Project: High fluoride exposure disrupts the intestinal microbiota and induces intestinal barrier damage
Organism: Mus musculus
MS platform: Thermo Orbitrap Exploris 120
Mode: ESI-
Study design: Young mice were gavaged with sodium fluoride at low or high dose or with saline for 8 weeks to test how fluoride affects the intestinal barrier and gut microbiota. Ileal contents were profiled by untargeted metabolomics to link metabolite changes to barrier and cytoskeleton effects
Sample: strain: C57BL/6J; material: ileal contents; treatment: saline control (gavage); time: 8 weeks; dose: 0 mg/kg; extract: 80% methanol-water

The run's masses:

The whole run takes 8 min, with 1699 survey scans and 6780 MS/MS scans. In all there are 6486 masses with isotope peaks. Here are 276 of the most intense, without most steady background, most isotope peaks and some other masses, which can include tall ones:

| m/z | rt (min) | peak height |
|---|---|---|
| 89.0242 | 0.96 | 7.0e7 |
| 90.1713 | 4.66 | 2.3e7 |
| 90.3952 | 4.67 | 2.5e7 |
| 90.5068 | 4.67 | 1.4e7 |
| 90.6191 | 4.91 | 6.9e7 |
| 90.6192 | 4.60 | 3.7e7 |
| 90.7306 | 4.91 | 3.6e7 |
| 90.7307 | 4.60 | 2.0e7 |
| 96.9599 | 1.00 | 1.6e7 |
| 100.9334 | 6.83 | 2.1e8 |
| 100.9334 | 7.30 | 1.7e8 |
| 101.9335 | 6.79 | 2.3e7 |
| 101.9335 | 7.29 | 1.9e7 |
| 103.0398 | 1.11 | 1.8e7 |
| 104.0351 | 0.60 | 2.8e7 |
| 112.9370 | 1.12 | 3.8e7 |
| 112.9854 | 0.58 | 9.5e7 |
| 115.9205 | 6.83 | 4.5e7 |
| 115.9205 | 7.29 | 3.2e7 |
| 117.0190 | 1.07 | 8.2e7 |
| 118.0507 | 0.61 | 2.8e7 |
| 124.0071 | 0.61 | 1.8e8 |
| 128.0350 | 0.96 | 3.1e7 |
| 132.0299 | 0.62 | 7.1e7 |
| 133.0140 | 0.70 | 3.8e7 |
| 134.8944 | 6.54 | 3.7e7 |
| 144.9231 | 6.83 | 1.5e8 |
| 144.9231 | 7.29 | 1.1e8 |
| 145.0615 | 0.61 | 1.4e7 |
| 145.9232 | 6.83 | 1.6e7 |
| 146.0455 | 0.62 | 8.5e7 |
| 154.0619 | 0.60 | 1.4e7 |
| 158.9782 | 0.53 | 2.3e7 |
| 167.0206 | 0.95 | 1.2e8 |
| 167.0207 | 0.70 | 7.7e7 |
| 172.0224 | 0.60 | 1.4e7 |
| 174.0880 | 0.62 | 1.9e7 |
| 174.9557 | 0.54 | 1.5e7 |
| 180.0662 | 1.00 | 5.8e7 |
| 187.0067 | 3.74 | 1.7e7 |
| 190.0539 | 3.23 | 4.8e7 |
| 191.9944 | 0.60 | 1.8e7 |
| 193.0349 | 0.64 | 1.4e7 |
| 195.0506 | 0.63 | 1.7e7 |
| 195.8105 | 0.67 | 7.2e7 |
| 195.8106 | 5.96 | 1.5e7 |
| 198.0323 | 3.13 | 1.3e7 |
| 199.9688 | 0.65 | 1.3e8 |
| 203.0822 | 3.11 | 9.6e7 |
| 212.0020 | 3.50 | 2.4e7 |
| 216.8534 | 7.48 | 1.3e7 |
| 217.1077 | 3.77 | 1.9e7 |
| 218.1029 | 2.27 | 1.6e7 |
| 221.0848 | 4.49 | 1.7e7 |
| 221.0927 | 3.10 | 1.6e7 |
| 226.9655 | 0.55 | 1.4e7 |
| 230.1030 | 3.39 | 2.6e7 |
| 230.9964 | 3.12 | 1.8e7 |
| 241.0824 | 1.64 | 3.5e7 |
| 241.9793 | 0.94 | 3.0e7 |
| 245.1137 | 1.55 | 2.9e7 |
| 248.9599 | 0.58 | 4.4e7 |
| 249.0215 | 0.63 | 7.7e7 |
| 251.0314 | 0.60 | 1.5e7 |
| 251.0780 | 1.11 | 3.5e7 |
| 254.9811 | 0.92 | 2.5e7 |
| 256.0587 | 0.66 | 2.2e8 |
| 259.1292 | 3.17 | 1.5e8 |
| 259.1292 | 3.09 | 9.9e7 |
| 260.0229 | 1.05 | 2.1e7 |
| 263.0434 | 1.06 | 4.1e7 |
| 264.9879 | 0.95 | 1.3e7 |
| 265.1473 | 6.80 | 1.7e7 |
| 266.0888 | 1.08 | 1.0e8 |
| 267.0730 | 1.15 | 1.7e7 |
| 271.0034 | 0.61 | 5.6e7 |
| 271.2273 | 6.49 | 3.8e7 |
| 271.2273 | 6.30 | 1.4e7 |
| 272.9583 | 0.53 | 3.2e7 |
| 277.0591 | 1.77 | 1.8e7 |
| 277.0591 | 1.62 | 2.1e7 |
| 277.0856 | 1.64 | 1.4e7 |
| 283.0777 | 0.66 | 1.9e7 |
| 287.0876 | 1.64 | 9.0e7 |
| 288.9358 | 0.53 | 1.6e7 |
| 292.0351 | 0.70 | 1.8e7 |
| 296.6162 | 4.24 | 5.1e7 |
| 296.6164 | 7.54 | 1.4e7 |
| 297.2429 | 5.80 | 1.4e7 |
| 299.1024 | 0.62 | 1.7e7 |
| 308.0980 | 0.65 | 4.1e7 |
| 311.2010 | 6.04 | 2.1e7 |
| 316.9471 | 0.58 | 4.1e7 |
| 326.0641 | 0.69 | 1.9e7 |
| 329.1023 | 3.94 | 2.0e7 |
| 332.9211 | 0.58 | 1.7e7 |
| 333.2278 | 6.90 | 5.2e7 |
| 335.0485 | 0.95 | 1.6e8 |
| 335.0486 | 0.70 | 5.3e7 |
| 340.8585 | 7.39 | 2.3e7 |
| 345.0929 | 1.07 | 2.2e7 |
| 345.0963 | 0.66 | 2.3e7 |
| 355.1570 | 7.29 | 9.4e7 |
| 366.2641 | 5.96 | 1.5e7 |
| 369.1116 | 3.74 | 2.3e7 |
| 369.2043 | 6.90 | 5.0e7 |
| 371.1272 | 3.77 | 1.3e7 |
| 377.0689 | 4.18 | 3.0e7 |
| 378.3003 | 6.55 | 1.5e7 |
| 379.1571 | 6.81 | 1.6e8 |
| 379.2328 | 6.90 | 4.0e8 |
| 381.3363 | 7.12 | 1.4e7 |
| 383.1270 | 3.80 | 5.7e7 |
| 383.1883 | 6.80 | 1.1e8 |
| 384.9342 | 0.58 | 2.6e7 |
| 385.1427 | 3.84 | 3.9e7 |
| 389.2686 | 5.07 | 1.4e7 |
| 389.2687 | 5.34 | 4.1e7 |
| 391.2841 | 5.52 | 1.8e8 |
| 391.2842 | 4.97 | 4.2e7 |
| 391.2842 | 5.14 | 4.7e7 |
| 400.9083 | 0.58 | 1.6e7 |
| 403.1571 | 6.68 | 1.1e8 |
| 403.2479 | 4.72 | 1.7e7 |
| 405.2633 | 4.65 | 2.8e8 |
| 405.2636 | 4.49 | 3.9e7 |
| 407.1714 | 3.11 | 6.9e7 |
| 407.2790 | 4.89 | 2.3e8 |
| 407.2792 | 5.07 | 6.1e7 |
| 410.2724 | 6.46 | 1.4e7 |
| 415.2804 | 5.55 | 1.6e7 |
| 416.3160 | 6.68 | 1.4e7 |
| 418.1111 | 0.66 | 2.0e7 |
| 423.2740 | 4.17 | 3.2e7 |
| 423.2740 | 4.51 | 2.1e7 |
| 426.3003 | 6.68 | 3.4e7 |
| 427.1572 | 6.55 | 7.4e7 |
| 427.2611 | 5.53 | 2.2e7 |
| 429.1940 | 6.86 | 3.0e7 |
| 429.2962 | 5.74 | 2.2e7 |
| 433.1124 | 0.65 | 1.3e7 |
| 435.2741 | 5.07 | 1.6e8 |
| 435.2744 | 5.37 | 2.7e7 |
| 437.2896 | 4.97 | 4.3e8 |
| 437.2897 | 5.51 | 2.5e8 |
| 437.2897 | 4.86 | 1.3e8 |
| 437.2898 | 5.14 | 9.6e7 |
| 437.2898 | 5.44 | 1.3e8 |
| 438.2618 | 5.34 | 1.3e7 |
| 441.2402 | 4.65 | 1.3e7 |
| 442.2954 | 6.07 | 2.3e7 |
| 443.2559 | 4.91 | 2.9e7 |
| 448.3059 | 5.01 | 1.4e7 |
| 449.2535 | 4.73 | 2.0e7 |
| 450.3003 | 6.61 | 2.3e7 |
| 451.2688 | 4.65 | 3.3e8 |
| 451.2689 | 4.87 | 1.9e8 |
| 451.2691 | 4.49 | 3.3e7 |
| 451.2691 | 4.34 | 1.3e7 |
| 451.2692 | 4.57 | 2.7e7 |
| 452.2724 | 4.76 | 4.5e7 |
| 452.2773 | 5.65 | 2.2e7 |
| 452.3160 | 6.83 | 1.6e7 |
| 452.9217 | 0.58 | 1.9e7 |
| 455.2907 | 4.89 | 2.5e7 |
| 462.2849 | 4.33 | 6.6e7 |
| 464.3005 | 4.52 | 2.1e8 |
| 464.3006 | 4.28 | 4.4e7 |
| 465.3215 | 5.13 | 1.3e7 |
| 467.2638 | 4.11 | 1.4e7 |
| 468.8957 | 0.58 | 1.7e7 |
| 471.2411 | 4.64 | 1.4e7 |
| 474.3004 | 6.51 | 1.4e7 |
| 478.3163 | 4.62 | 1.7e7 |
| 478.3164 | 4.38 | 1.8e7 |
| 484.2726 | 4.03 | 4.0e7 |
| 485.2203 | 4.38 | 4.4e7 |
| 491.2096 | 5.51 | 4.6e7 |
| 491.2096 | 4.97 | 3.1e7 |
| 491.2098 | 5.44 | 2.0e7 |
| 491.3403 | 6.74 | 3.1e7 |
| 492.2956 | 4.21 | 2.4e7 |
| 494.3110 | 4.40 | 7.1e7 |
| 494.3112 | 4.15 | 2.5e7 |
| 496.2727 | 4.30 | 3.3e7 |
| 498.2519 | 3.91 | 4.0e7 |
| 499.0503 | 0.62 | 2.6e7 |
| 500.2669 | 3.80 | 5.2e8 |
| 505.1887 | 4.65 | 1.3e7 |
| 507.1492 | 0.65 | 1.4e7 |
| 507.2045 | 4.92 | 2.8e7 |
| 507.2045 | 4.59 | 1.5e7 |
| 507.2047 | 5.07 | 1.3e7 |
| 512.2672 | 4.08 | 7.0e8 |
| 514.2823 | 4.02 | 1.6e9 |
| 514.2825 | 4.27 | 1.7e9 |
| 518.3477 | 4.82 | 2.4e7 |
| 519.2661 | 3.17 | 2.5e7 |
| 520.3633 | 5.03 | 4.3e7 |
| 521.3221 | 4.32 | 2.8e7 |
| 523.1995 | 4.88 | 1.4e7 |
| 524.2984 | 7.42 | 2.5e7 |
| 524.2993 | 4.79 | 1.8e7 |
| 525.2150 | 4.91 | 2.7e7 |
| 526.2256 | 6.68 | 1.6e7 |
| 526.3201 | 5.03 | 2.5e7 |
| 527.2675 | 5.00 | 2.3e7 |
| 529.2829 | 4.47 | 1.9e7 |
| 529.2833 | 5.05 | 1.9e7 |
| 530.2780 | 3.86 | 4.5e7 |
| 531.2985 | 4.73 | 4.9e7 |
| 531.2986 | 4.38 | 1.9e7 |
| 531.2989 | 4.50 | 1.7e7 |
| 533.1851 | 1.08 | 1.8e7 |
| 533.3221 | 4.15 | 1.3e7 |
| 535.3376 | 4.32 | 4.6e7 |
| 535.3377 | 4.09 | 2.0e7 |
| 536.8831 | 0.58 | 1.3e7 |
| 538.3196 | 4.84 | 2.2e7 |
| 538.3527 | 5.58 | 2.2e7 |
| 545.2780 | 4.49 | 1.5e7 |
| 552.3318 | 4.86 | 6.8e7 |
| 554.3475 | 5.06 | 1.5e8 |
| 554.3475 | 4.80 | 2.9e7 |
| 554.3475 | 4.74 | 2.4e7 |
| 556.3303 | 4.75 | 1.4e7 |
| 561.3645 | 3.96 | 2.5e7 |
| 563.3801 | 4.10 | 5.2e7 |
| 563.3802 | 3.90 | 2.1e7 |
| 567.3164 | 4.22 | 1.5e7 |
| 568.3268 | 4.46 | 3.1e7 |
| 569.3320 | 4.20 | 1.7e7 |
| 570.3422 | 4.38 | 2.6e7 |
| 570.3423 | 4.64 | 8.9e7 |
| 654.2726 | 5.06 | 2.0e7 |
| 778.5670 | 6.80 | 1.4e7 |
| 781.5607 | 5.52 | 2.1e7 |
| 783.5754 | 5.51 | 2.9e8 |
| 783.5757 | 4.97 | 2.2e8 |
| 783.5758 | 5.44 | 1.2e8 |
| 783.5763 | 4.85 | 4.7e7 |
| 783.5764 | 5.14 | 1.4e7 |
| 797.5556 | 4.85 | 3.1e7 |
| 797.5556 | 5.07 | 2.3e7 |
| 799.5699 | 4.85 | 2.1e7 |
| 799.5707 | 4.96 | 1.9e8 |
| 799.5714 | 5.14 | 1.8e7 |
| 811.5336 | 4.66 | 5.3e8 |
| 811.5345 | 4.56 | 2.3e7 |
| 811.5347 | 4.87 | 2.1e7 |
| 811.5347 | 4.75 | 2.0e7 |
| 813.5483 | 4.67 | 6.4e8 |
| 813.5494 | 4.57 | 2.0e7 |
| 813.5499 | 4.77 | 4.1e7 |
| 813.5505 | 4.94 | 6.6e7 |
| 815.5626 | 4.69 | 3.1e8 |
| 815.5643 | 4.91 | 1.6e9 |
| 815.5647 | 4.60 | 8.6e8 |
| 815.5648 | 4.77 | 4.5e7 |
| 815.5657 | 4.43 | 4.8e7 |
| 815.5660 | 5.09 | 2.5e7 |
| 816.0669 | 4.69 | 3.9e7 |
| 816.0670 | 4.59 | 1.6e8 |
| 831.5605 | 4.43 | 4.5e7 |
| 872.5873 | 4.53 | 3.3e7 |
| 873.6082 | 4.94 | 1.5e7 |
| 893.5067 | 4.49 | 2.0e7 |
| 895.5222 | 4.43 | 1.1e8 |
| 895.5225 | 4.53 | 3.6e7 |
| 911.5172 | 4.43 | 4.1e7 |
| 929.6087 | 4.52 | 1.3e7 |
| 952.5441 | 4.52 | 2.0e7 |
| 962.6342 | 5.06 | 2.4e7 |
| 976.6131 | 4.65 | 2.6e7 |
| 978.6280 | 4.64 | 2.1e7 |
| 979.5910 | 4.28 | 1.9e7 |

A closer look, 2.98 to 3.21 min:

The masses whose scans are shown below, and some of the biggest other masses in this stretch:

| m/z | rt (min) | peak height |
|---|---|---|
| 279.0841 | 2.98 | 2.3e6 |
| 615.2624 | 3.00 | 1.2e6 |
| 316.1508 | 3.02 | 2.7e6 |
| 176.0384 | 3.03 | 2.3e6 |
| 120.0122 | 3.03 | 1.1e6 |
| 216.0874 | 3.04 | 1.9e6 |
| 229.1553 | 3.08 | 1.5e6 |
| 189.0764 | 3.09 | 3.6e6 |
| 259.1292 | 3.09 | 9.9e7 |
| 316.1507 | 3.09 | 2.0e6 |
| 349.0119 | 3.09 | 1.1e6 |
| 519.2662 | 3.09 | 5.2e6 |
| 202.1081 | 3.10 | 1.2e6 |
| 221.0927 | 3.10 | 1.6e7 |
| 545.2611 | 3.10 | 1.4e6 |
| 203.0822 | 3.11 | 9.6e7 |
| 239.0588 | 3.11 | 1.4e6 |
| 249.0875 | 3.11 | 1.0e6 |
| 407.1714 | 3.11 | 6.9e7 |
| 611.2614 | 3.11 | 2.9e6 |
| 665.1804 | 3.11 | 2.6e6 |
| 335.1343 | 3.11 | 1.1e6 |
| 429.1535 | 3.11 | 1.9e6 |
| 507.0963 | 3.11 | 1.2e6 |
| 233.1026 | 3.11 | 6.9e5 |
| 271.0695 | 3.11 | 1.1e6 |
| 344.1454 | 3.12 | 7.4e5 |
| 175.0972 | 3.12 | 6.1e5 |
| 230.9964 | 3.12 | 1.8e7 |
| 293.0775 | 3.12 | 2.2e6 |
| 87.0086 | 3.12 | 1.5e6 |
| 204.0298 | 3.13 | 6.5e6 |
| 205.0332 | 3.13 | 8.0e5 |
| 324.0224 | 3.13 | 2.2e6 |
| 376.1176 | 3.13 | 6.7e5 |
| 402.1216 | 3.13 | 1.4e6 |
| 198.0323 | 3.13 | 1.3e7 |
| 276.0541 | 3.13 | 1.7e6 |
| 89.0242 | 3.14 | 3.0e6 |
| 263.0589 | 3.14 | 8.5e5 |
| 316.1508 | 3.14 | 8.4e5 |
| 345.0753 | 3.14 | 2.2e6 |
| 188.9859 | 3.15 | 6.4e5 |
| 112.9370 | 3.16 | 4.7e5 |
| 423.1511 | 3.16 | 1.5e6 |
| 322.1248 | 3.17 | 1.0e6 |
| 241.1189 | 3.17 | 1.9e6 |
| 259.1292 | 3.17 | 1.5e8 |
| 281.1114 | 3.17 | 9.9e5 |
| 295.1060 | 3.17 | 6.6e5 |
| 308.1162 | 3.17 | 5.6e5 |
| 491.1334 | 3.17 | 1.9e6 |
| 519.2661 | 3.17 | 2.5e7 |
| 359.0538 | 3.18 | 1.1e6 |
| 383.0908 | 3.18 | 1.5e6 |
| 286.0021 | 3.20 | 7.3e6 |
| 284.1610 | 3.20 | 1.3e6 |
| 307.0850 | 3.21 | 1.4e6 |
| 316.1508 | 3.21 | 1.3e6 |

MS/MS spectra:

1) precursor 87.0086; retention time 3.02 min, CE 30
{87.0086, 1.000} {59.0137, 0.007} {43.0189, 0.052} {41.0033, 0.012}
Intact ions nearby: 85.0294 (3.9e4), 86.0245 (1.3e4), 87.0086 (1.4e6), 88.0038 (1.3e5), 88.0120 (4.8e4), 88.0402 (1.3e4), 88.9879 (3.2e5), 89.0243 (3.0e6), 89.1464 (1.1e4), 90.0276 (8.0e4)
Composition C3H3O3-; not identified further.
Peak formulas, by exact mass: 87.0086 = C3H3O3- precursor; 59.0137 = C2H3O2-; 43.0189 = C2H3O-; 41.0033 = C2HO-

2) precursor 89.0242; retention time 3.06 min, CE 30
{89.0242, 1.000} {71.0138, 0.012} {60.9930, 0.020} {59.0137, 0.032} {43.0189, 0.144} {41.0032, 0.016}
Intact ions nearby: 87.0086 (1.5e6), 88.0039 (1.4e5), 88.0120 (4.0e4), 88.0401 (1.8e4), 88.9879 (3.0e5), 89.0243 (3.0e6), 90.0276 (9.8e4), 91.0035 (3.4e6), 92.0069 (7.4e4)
Composition C3H5O3-; not identified further. May be an in-source fragment.
Peak formulas, by exact mass: 89.0242 = C3H5O3- precursor; 71.0138 = C3H3O2-; 60.9930 = CHO3-; 59.0137 = C2H3O2-; 43.0189 = C2H3O-; 41.0032 = C2HO-

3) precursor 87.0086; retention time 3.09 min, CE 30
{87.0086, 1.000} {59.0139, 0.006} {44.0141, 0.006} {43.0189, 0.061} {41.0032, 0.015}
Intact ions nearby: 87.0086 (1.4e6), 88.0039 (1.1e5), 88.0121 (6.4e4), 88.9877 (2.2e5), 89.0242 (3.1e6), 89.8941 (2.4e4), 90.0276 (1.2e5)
Composition C3H3O3-; not identified further. May be an in-source fragment.
Peak formulas, by exact mass: 87.0086 = C3H3O3- precursor; 59.0139 = C2H3O2-; 43.0189 = C2H3O-; 41.0032 = C2HO-

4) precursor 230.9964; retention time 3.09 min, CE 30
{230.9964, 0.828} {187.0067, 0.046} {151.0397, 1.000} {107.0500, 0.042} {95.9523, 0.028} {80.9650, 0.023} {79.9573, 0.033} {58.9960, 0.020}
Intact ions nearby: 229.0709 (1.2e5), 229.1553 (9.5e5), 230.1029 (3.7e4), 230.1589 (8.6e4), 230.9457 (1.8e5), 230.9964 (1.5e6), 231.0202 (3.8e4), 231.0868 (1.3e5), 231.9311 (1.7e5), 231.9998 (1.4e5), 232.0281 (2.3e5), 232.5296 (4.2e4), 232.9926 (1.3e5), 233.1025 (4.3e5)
Likely formula C8H8O6S ([M-H]-, ion C8H7O6S-).
Possible structures for C8H8O6S [M-H]- (probability): 0.35 2-[4-(sulfooxy)phenyl]acetic acid, O=C(O)Cc1ccc(OS(=O)(=O)O)cc1; 0.04 3-Hydroxyphenylaceitic acid sulfate, O=C(O)Cc1cccc(OS(=O)(=O)O)c1; 0.61 none of these
Peak formulas, by exact mass: 230.9964 = C8H7O6S- precursor; 187.0067 = C7H7O4S-; 151.0397 = C8H7O3-; 107.0500 = C7H7O-

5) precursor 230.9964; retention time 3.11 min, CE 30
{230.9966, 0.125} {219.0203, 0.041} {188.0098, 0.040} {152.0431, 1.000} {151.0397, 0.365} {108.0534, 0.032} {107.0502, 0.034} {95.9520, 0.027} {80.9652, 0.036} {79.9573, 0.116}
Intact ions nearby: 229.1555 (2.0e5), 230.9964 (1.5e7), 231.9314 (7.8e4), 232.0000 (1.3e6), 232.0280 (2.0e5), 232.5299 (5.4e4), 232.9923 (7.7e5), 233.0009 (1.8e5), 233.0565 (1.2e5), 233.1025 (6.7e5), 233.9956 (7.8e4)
Likely formula C8H8O6S ([M-H]-, ion C8H7O6S-). Some main peaks are unassigned, so the spectrum may be mixed.

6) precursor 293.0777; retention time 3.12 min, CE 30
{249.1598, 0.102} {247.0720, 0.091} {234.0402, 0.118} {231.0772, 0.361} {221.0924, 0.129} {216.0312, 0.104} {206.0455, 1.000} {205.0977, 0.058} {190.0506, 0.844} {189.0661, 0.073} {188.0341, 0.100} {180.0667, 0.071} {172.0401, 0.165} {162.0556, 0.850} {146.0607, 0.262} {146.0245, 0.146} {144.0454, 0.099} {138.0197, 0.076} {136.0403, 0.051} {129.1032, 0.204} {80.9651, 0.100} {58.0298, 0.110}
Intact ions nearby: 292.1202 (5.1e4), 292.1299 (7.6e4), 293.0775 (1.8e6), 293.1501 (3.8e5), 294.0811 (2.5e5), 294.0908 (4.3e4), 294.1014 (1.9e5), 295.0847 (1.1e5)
Composition C13H13N2O6-; not identified further.
Peak formulas, by exact mass: 247.0720 = C12H11N2O4-; 234.0402 = C11H8NO5-; 231.0772 = C12H11N2O3-; 221.0924 = C11H13N2O3-; 206.0455 = C10H8NO4-; 205.0977 = C11H13N2O2-; 190.0506 = C10H8NO3-; 189.0661 = C10H9N2O2-; 188.0341 = C10H6NO3-; 180.0667 = C9H10NO3-; 172.0401 = C10H6NO2-; 162.0556 = C9H8NO2-; 146.0607 = C9H8NO-; 144.0454 = C9H6NO-; 138.0197 = C6H4NO3-; 136.0403 = C7H6NO2-; 58.0298 = C2H4NO-

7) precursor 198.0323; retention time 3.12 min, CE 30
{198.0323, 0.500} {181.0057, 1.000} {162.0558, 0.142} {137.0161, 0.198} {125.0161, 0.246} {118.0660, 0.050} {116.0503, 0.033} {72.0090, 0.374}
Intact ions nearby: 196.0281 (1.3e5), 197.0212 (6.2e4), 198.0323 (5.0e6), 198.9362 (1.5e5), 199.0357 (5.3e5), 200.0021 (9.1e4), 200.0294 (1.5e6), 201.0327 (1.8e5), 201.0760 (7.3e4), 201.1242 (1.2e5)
Composition C9H9ClNO2-; not identified further. Likely class: Carboxylic acids and derivatives.
Peak formulas, by exact mass: 198.0323 = C9H9ClNO2- precursor; 181.0057 = C9H6ClO2-; 162.0558 = C9H8NO2-; 137.0161 = C8H6Cl-; 125.0161 = C7H6Cl-; 118.0660 = C8H8N-; 72.0090 = C2H2NO2-

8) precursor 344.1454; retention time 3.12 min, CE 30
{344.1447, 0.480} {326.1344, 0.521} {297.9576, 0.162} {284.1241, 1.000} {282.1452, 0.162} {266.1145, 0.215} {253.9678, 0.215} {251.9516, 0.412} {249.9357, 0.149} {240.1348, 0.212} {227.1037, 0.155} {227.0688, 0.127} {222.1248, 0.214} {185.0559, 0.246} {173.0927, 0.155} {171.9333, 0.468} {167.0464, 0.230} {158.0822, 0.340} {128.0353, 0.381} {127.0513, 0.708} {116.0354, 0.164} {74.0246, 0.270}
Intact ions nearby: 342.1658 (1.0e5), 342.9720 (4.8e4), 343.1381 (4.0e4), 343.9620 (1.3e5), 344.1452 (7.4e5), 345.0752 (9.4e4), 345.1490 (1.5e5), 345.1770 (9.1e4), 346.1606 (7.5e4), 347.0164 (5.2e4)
Tentative composition C14H22N3O7-.
Peak formulas, by exact mass: 344.1447 = C14H22N3O7- precursor; 326.1344 = C14H20N3O6-; 284.1241 = C12H18N3O5-; 282.1452 = C13H20N3O4-; 266.1145 = C12H16N3O4-; 240.1348 = C11H18N3O3-; 227.1037 = C10H15N2O4-; 227.0688 = C12H9N3O2-•; 222.1248 = C11H16N3O2-; 185.0559 = C7H9N2O4-; 173.0927 = C7H13N2O3-; 167.0464 = C7H7N2O3-; 158.0822 = C7H12NO3-; 128.0353 = C5H6NO3-; 127.0513 = C5H7N2O2-; 116.0354 = C4H6NO3-; 74.0246 = C2H4NO2-

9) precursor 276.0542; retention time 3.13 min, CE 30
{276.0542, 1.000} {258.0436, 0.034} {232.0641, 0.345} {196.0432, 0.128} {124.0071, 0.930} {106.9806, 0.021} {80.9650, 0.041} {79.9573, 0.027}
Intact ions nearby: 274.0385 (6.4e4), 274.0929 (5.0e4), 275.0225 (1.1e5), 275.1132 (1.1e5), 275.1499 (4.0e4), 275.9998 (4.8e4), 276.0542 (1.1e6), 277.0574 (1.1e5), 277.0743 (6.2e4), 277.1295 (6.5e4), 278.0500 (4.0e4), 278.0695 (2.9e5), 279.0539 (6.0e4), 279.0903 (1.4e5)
Likely formula C10H15NO6S ([M-H]-, ion C10H14NO6S-). Likely class: Fatty Acyls.
Peak formulas, by exact mass: 276.0542 = C10H14NO6S- precursor; 232.0641 = C9H14NO4S-; 196.0432 = C9H10NO2S-; 124.0071 = C2H6NO3S-; 80.9650 = HO3S-

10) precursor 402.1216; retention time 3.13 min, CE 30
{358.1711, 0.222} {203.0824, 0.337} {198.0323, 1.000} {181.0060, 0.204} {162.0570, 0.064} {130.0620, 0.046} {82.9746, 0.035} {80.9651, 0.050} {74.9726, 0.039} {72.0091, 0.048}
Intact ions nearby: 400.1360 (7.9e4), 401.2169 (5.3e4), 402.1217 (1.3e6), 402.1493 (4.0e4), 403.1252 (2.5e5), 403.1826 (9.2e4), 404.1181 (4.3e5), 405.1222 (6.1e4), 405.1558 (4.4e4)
Composition C20H21ClN3O4-; not identified further.
Peak formulas, by exact mass: 203.0824 = C11H11N2O2-; 198.0323 = C9H9ClNO2-; 181.0060 = C9H6ClO2-; 130.0620 = C4H8N3O2-; 72.0091 = C2H2NO2-

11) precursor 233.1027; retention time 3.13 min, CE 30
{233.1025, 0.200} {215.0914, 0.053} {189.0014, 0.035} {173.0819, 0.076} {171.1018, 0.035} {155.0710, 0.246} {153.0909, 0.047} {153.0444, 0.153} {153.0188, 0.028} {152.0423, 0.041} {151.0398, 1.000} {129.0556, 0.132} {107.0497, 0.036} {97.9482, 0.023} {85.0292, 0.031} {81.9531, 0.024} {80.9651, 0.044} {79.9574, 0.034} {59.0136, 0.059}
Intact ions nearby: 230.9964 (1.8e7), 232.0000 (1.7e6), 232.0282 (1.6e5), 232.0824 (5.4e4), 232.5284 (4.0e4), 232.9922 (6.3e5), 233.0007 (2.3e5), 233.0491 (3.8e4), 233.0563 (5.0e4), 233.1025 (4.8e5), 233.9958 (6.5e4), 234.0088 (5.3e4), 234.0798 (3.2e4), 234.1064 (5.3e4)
Composition C10H17O6-; not identified further.
Peak formulas, by exact mass: 233.1025 = C10H17O6- precursor; 215.0914 = C10H15O5-; 173.0819 = C8H13O4-; 155.0710 = C8H11O3-; 153.0909 = C9H13O2-; 151.0398 = C8H7O3-; 129.0556 = C6H9O3-; 59.0136 = C2H3O2-

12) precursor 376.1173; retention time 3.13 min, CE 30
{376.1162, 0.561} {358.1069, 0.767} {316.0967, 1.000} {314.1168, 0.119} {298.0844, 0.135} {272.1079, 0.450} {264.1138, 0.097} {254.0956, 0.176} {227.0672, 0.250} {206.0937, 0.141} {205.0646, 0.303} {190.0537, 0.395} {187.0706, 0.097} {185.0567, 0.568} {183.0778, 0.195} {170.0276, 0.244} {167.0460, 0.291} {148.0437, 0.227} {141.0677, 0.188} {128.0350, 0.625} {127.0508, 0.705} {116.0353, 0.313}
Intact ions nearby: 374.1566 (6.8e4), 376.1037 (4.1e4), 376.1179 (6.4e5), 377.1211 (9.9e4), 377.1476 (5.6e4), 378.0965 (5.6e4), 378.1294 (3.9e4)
Losses from the precursor: H2O to 358.1069, C2H4O2 to 316.0967. Tentative formulas, best first: C14H22N3O7S-, score 0.78. Top candidate: [M-H]- of C14H23N3O7S. Assuming C14H22N3O7S-: fragment formulas: 358.1069 C14H20N3O6S-, 316.0967 C12H18N3O5S-, 314.1168 C13H20N3O4S-, 254.0956 C11H16N3O2S-, 227.0672 C9H11N2O5-, 206.0937 C10H12N3O2-, 205.0646 C7H13N2O3S-, 190.0537 C7H12NO3S-, 185.0567 C7H9N2O4-, 183.0778 C8H11N2O3-, 170.0276 C7H8NO2S-, 167.0460 C7H7N2O3-, 148.0437 C5H10NO2S-, 128.0350 C5H6NO3-, 127.0508 C5H7N2O2-, 116.0353 C4H6NO3-.

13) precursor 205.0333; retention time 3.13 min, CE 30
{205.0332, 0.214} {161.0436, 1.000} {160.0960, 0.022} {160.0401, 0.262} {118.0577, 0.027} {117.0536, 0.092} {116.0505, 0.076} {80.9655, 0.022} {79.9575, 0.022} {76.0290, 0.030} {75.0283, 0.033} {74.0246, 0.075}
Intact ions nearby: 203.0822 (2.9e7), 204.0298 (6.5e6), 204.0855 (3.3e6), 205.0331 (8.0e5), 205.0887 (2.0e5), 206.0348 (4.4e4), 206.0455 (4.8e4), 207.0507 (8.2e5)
Composition C10H6NO4-; not identified further. What was isolated is the M+1 isotope of that ion.

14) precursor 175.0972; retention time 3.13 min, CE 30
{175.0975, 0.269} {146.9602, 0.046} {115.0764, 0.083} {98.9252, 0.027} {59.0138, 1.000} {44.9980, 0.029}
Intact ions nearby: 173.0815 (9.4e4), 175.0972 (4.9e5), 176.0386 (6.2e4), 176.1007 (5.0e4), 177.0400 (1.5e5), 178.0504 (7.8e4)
Likely formula C8H16O4 ([M-H]-, ion C8H15O4-).
Peak formulas, by exact mass: 175.0975 = C8H15O4- precursor; 115.0764 = C6H11O2-; 59.0138 = C2H3O2-

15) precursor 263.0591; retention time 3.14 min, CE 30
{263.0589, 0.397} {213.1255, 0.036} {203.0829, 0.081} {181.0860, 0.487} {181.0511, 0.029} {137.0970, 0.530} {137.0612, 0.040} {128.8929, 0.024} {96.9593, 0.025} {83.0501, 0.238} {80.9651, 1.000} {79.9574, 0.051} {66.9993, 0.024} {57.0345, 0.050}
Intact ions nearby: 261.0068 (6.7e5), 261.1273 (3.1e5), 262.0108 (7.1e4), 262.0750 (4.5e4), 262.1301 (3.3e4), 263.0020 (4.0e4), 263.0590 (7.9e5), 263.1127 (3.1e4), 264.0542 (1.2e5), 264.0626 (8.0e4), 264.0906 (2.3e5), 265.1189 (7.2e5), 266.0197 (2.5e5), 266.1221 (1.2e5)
Composition C10H15O6S-; not identified further.
Peak formulas, by exact mass: 263.0589 = C10H15O6S- precursor; 181.0860 = C10H13O3-; 137.0970 = C9H13O-; 137.0612 = C8H9O2-; 83.0501 = C5H7O-; 80.9651 = HO3S-; 57.0345 = C3H5O-

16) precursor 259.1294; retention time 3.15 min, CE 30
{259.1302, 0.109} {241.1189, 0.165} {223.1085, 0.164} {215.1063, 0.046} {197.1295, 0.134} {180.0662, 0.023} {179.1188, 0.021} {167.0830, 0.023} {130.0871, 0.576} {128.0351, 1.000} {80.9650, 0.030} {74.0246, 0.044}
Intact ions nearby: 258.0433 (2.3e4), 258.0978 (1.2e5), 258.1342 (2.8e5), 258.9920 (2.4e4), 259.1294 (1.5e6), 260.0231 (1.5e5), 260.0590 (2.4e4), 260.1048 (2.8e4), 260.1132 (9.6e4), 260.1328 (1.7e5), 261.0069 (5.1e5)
Composition C11H19N2O5-; not identified further. Likely class: Carboxylic acids and derivatives.
Peak formulas, by exact mass: 259.1302 = C11H19N2O5- precursor; 241.1189 = C11H17N2O4-; 223.1085 = C11H15N2O3-; 197.1295 = C10H17N2O2-; 130.0871 = C6H12NO2-; 128.0351 = C5H6NO3-; 74.0246 = C2H4NO2-

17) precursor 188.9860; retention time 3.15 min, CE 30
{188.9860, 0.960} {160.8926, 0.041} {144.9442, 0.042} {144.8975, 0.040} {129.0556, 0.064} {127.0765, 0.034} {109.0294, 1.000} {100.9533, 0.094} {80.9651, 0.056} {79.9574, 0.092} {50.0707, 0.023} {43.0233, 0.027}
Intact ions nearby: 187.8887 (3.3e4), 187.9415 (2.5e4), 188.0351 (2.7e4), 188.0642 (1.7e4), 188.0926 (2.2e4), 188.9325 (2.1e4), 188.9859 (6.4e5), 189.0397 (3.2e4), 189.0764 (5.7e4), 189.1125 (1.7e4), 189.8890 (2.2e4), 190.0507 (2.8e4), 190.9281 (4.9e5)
Likely formula C6H6O5S ([M-H]-, ion C6H5O5S-). A better scan would help confirm this.
Possible structures for C6H6O5S [M-H]- (probability): 0.12 Pyrocatechol sulfate, O=S(=O)(O)Oc1ccccc1O; 0.08 resorcinol sulfate, O=S(=O)(O)Oc1cccc(O)c1; 0.03 Quinol sulfate, O=S(=O)(O)Oc1ccc(O)cc1; 0.77 none of these
Peak formulas, by exact mass: 188.9860 = C6H5O5S- precursor; 109.0294 = C6H5O2-; 80.9651 = HO3S-

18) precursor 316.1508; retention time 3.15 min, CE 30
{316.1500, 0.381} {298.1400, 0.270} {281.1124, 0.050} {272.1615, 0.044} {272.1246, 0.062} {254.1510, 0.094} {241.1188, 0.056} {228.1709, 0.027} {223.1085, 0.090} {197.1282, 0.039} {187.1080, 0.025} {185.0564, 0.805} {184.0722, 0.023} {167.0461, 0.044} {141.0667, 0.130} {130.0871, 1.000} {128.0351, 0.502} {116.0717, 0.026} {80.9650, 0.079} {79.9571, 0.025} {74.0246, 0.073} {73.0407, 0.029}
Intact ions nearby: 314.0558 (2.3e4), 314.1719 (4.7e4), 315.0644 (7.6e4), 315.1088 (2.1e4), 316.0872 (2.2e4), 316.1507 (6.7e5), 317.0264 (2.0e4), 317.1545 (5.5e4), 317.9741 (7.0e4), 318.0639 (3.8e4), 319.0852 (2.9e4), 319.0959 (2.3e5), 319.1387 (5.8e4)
Composition C13H22N3O6-; not identified further.
Peak formulas, by exact mass: 316.1500 = C13H22N3O6- precursor; 298.1400 = C13H20N3O5-; 272.1615 = C12H22N3O4-; 272.1246 = C11H18N3O5-; 254.1510 = C12H20N3O3-; 241.1188 = C11H17N2O4-; 223.1085 = C11H15N2O3-; 185.0564 = C7H9N2O4-; 167.0461 = C7H7N2O3-; 141.0667 = C6H9N2O2-; 130.0871 = C6H12NO2-; 128.0351 = C5H6NO3-; 74.0246 = C2H4NO2-

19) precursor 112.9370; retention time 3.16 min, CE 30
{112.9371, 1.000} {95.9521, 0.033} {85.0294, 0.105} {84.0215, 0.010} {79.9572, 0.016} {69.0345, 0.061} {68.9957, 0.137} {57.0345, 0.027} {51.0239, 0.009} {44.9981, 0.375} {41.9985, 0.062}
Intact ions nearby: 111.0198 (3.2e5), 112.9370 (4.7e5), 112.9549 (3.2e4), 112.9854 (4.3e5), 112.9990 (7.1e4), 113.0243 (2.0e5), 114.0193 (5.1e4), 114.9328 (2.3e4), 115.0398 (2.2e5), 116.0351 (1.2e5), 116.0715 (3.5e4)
Unknown. The spectrum may be mixed.

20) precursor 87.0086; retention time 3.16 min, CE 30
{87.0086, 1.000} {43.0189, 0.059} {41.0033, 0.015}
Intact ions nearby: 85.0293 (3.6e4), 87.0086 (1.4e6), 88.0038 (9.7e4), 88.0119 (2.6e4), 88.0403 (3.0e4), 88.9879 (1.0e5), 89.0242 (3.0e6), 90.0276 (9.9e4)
Composition C3H3O3-; not identified further.
Peak formulas, by exact mass: 87.0086 = C3H3O3- precursor; 43.0189 = C2H3O-; 41.0033 = C2HO-

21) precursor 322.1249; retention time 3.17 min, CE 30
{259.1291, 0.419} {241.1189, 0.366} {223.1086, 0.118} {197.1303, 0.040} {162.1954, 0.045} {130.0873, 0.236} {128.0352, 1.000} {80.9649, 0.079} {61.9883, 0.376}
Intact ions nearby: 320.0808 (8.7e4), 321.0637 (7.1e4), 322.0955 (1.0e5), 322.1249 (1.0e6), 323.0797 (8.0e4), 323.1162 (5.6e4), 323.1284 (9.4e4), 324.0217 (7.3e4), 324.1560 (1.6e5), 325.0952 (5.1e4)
Appears at about the same time as scan 16, and together they fit one molecule, C11H20N2O5, as [M-H]- there and [M+NO3]- here. Without that clue: Unassigned.

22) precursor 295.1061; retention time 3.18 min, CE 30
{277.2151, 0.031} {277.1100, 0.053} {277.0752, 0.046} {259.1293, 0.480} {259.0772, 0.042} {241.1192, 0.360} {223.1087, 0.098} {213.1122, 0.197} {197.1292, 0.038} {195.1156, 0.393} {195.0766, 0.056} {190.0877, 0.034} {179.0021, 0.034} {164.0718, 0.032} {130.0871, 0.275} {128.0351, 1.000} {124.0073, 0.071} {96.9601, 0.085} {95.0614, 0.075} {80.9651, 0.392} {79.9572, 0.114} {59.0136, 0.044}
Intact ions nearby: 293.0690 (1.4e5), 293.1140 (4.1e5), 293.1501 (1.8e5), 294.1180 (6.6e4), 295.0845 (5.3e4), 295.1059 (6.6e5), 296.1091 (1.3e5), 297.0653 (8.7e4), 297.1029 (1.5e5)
Elutes with scan 16, and the two masses fit one molecule, C11H20N2O5, as [M-H]- there and [M+Cl]- here. [M+Cl]- of C11H20N2O5; a weak lead is gamma-Glutamylleucine, CC(C)CC(NC(=O)CCC(N)C(=O)O)C(=O)O or something close to it. Likely class: Carboxylic acids and derivatives.
Possible structures for C11H20N2O5 [M+Cl]- (probability): 0.43 gamma-Glutamylleucine, CC(C)CC(NC(=O)CCC(N)C(=O)O)C(=O)O; 0.11 gamma-Glu-Ile, CCC(C)C(NC(=O)CCC(N)C(=O)O)C(=O)O; 0.04 2-[[(4S)-4-amino-4-carboxybutanoyl]amino]hexanoic acid, CCCCC(NC(=O)CCC(N)C(=O)O)C(=O)O; 0.04 Leu-Glu, CC(C)CC(N)C(=O)NC(CCC(=O)O)C(=O)O; 0.04 Glu-Leu, CC(C)CC(NC(=O)C(N)CCC(=O)O)C(=O)O; 0.34 none of these
Peak formulas, by exact mass: 259.1293 = C11H19N2O5-; 241.1192 = C11H17N2O4-; 223.1087 = C11H15N2O3-; 213.1122 = C11H17O4-; 195.1156 = C9H20ClO2-; 195.0766 = C9H11N2O3-; 130.0871 = C6H12NO2-; 128.0351 = C5H6NO3-; 95.0614 = C5H7N2-; 59.0136 = C2H3O2-

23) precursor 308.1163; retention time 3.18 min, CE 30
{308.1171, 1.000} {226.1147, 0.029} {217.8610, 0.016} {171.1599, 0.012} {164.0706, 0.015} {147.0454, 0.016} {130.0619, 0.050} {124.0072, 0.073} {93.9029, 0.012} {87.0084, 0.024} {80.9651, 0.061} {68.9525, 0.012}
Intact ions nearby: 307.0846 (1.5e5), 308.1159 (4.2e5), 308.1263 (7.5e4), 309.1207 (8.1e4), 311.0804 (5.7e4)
Tentative composition C12H22NO6S-. This ion alone may not settle the call.
Peak formulas, by exact mass: 308.1171 = C12H22NO6S- precursor; 164.0706 = C9H10NO2-; 147.0454 = C9H7O2-; 124.0072 = C2H6NO3S-; 87.0084 = C3H3O3-; 80.9651 = HO3S-

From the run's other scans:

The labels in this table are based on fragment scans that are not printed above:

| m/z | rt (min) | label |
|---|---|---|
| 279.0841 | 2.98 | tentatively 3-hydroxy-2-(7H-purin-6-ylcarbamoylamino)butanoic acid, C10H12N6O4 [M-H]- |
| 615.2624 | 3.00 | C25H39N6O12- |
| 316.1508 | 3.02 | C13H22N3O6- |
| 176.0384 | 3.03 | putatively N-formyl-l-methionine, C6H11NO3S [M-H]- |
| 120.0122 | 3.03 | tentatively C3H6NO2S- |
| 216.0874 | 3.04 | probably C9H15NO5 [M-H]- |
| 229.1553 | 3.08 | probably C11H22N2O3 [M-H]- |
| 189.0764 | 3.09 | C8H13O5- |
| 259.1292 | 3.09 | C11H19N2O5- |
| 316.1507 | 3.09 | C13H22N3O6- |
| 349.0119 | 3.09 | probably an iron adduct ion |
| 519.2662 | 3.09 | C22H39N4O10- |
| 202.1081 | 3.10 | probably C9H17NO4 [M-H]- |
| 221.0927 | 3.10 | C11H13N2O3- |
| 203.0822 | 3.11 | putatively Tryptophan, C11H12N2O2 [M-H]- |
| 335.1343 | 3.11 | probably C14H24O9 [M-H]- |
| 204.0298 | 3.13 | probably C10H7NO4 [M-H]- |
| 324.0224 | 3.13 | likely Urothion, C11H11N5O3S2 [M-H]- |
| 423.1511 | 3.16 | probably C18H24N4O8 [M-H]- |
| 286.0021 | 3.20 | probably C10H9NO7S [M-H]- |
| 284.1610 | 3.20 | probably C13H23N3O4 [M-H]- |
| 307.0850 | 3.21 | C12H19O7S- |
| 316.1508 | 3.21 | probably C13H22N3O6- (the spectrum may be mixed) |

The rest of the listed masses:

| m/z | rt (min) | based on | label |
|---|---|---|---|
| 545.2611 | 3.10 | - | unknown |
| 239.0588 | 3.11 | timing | probably [M+Cl]- of the molecule that gives 203.0822 (putatively Tryptophan) |
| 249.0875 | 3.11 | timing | probably [M+HCOO]- of the molecule that gives 203.0822 (putatively Tryptophan) |
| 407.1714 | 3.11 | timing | probably [2M-H]- of the molecule that gives 203.0822 (putatively Tryptophan) |
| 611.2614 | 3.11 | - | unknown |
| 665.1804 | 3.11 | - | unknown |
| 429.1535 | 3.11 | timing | probably [2M+Na-2H]- of the molecule that gives 203.0822 (putatively Tryptophan) |
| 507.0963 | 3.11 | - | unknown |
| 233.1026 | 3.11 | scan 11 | C10H17O6- |
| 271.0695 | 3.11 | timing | probably [M-H+HCOONa]- of the molecule that gives 203.0822 (putatively Tryptophan) |
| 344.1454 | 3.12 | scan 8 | tentatively C14H22N3O7- |
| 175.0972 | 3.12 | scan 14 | probably C8H16O4 [M-H]- |
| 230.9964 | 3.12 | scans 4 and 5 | probably C8H8O6S [M-H]- |
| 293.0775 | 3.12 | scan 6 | C13H13N2O6- |
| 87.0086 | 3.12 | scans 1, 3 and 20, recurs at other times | C3H3O3- (perhaps background, or a peak's tail) |
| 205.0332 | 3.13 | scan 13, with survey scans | probably an isotope peak of 204.0298 |
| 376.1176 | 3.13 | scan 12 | unknown |
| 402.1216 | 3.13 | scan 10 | C20H21ClN3O4- |
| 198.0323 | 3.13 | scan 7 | C9H9ClNO2- |
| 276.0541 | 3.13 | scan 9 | probably C10H15NO6S [M-H]- |
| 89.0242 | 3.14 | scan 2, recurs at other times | C3H5O3- (perhaps background, or a peak's tail) |
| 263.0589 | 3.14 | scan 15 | C10H15O6S- |
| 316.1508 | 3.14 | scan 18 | C13H22N3O6- |
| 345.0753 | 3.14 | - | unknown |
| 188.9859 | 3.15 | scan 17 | probably C6H6O5S [M-H]- |
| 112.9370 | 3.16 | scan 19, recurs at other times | unknown (perhaps background, or a peak's tail) |
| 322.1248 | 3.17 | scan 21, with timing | probably [M+NO3]- of the molecule that gives 295.1060 (tentatively gamma-Glutamylleucine or an isomer) |
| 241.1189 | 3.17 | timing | probably [M-H-H2O]- of the molecule that gives 295.1060 (tentatively gamma-Glutamylleucine or an isomer) |
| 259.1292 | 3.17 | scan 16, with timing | probably [M-H]- of the molecule that gives 295.1060 (tentatively gamma-Glutamylleucine or an isomer) |
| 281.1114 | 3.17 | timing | probably [M+Na-2H]- of the molecule that gives 295.1060 (tentatively gamma-Glutamylleucine or an isomer) |
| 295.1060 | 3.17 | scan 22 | tentatively gamma-Glutamylleucine or an isomer, C11H20N2O5 [M+Cl]- |
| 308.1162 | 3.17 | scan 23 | tentatively C12H22NO6S- |
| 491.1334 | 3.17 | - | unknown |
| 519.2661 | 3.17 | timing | probably [2M-H]- of the molecule that gives 295.1060 (tentatively gamma-Glutamylleucine or an isomer) |
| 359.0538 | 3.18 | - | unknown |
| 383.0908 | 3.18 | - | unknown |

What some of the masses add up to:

- At 3.11 min, 6 masses probably come from one molecule, putatively Tryptophan (C11H12N2O2): 203.0822 [M-H]-, 249.0875 [M+HCOO]-, 239.0588 [M+Cl]-, 271.0695 [M-H+HCOONa]-, 407.1714 [2M-H]- and 429.1535 [2M+Na-2H]-.
- At 3.17 min, 6 masses probably come from one molecule, tentatively gamma-Glutamylleucine or an isomer (C11H20N2O5): 295.1060 [M+Cl]-, 259.1292 [M-H]-, 322.1248 [M+NO3]-, 281.1114 [M+Na-2H]-, 241.1189 [M-H-H2O]- and 519.2661 [2M-H]-.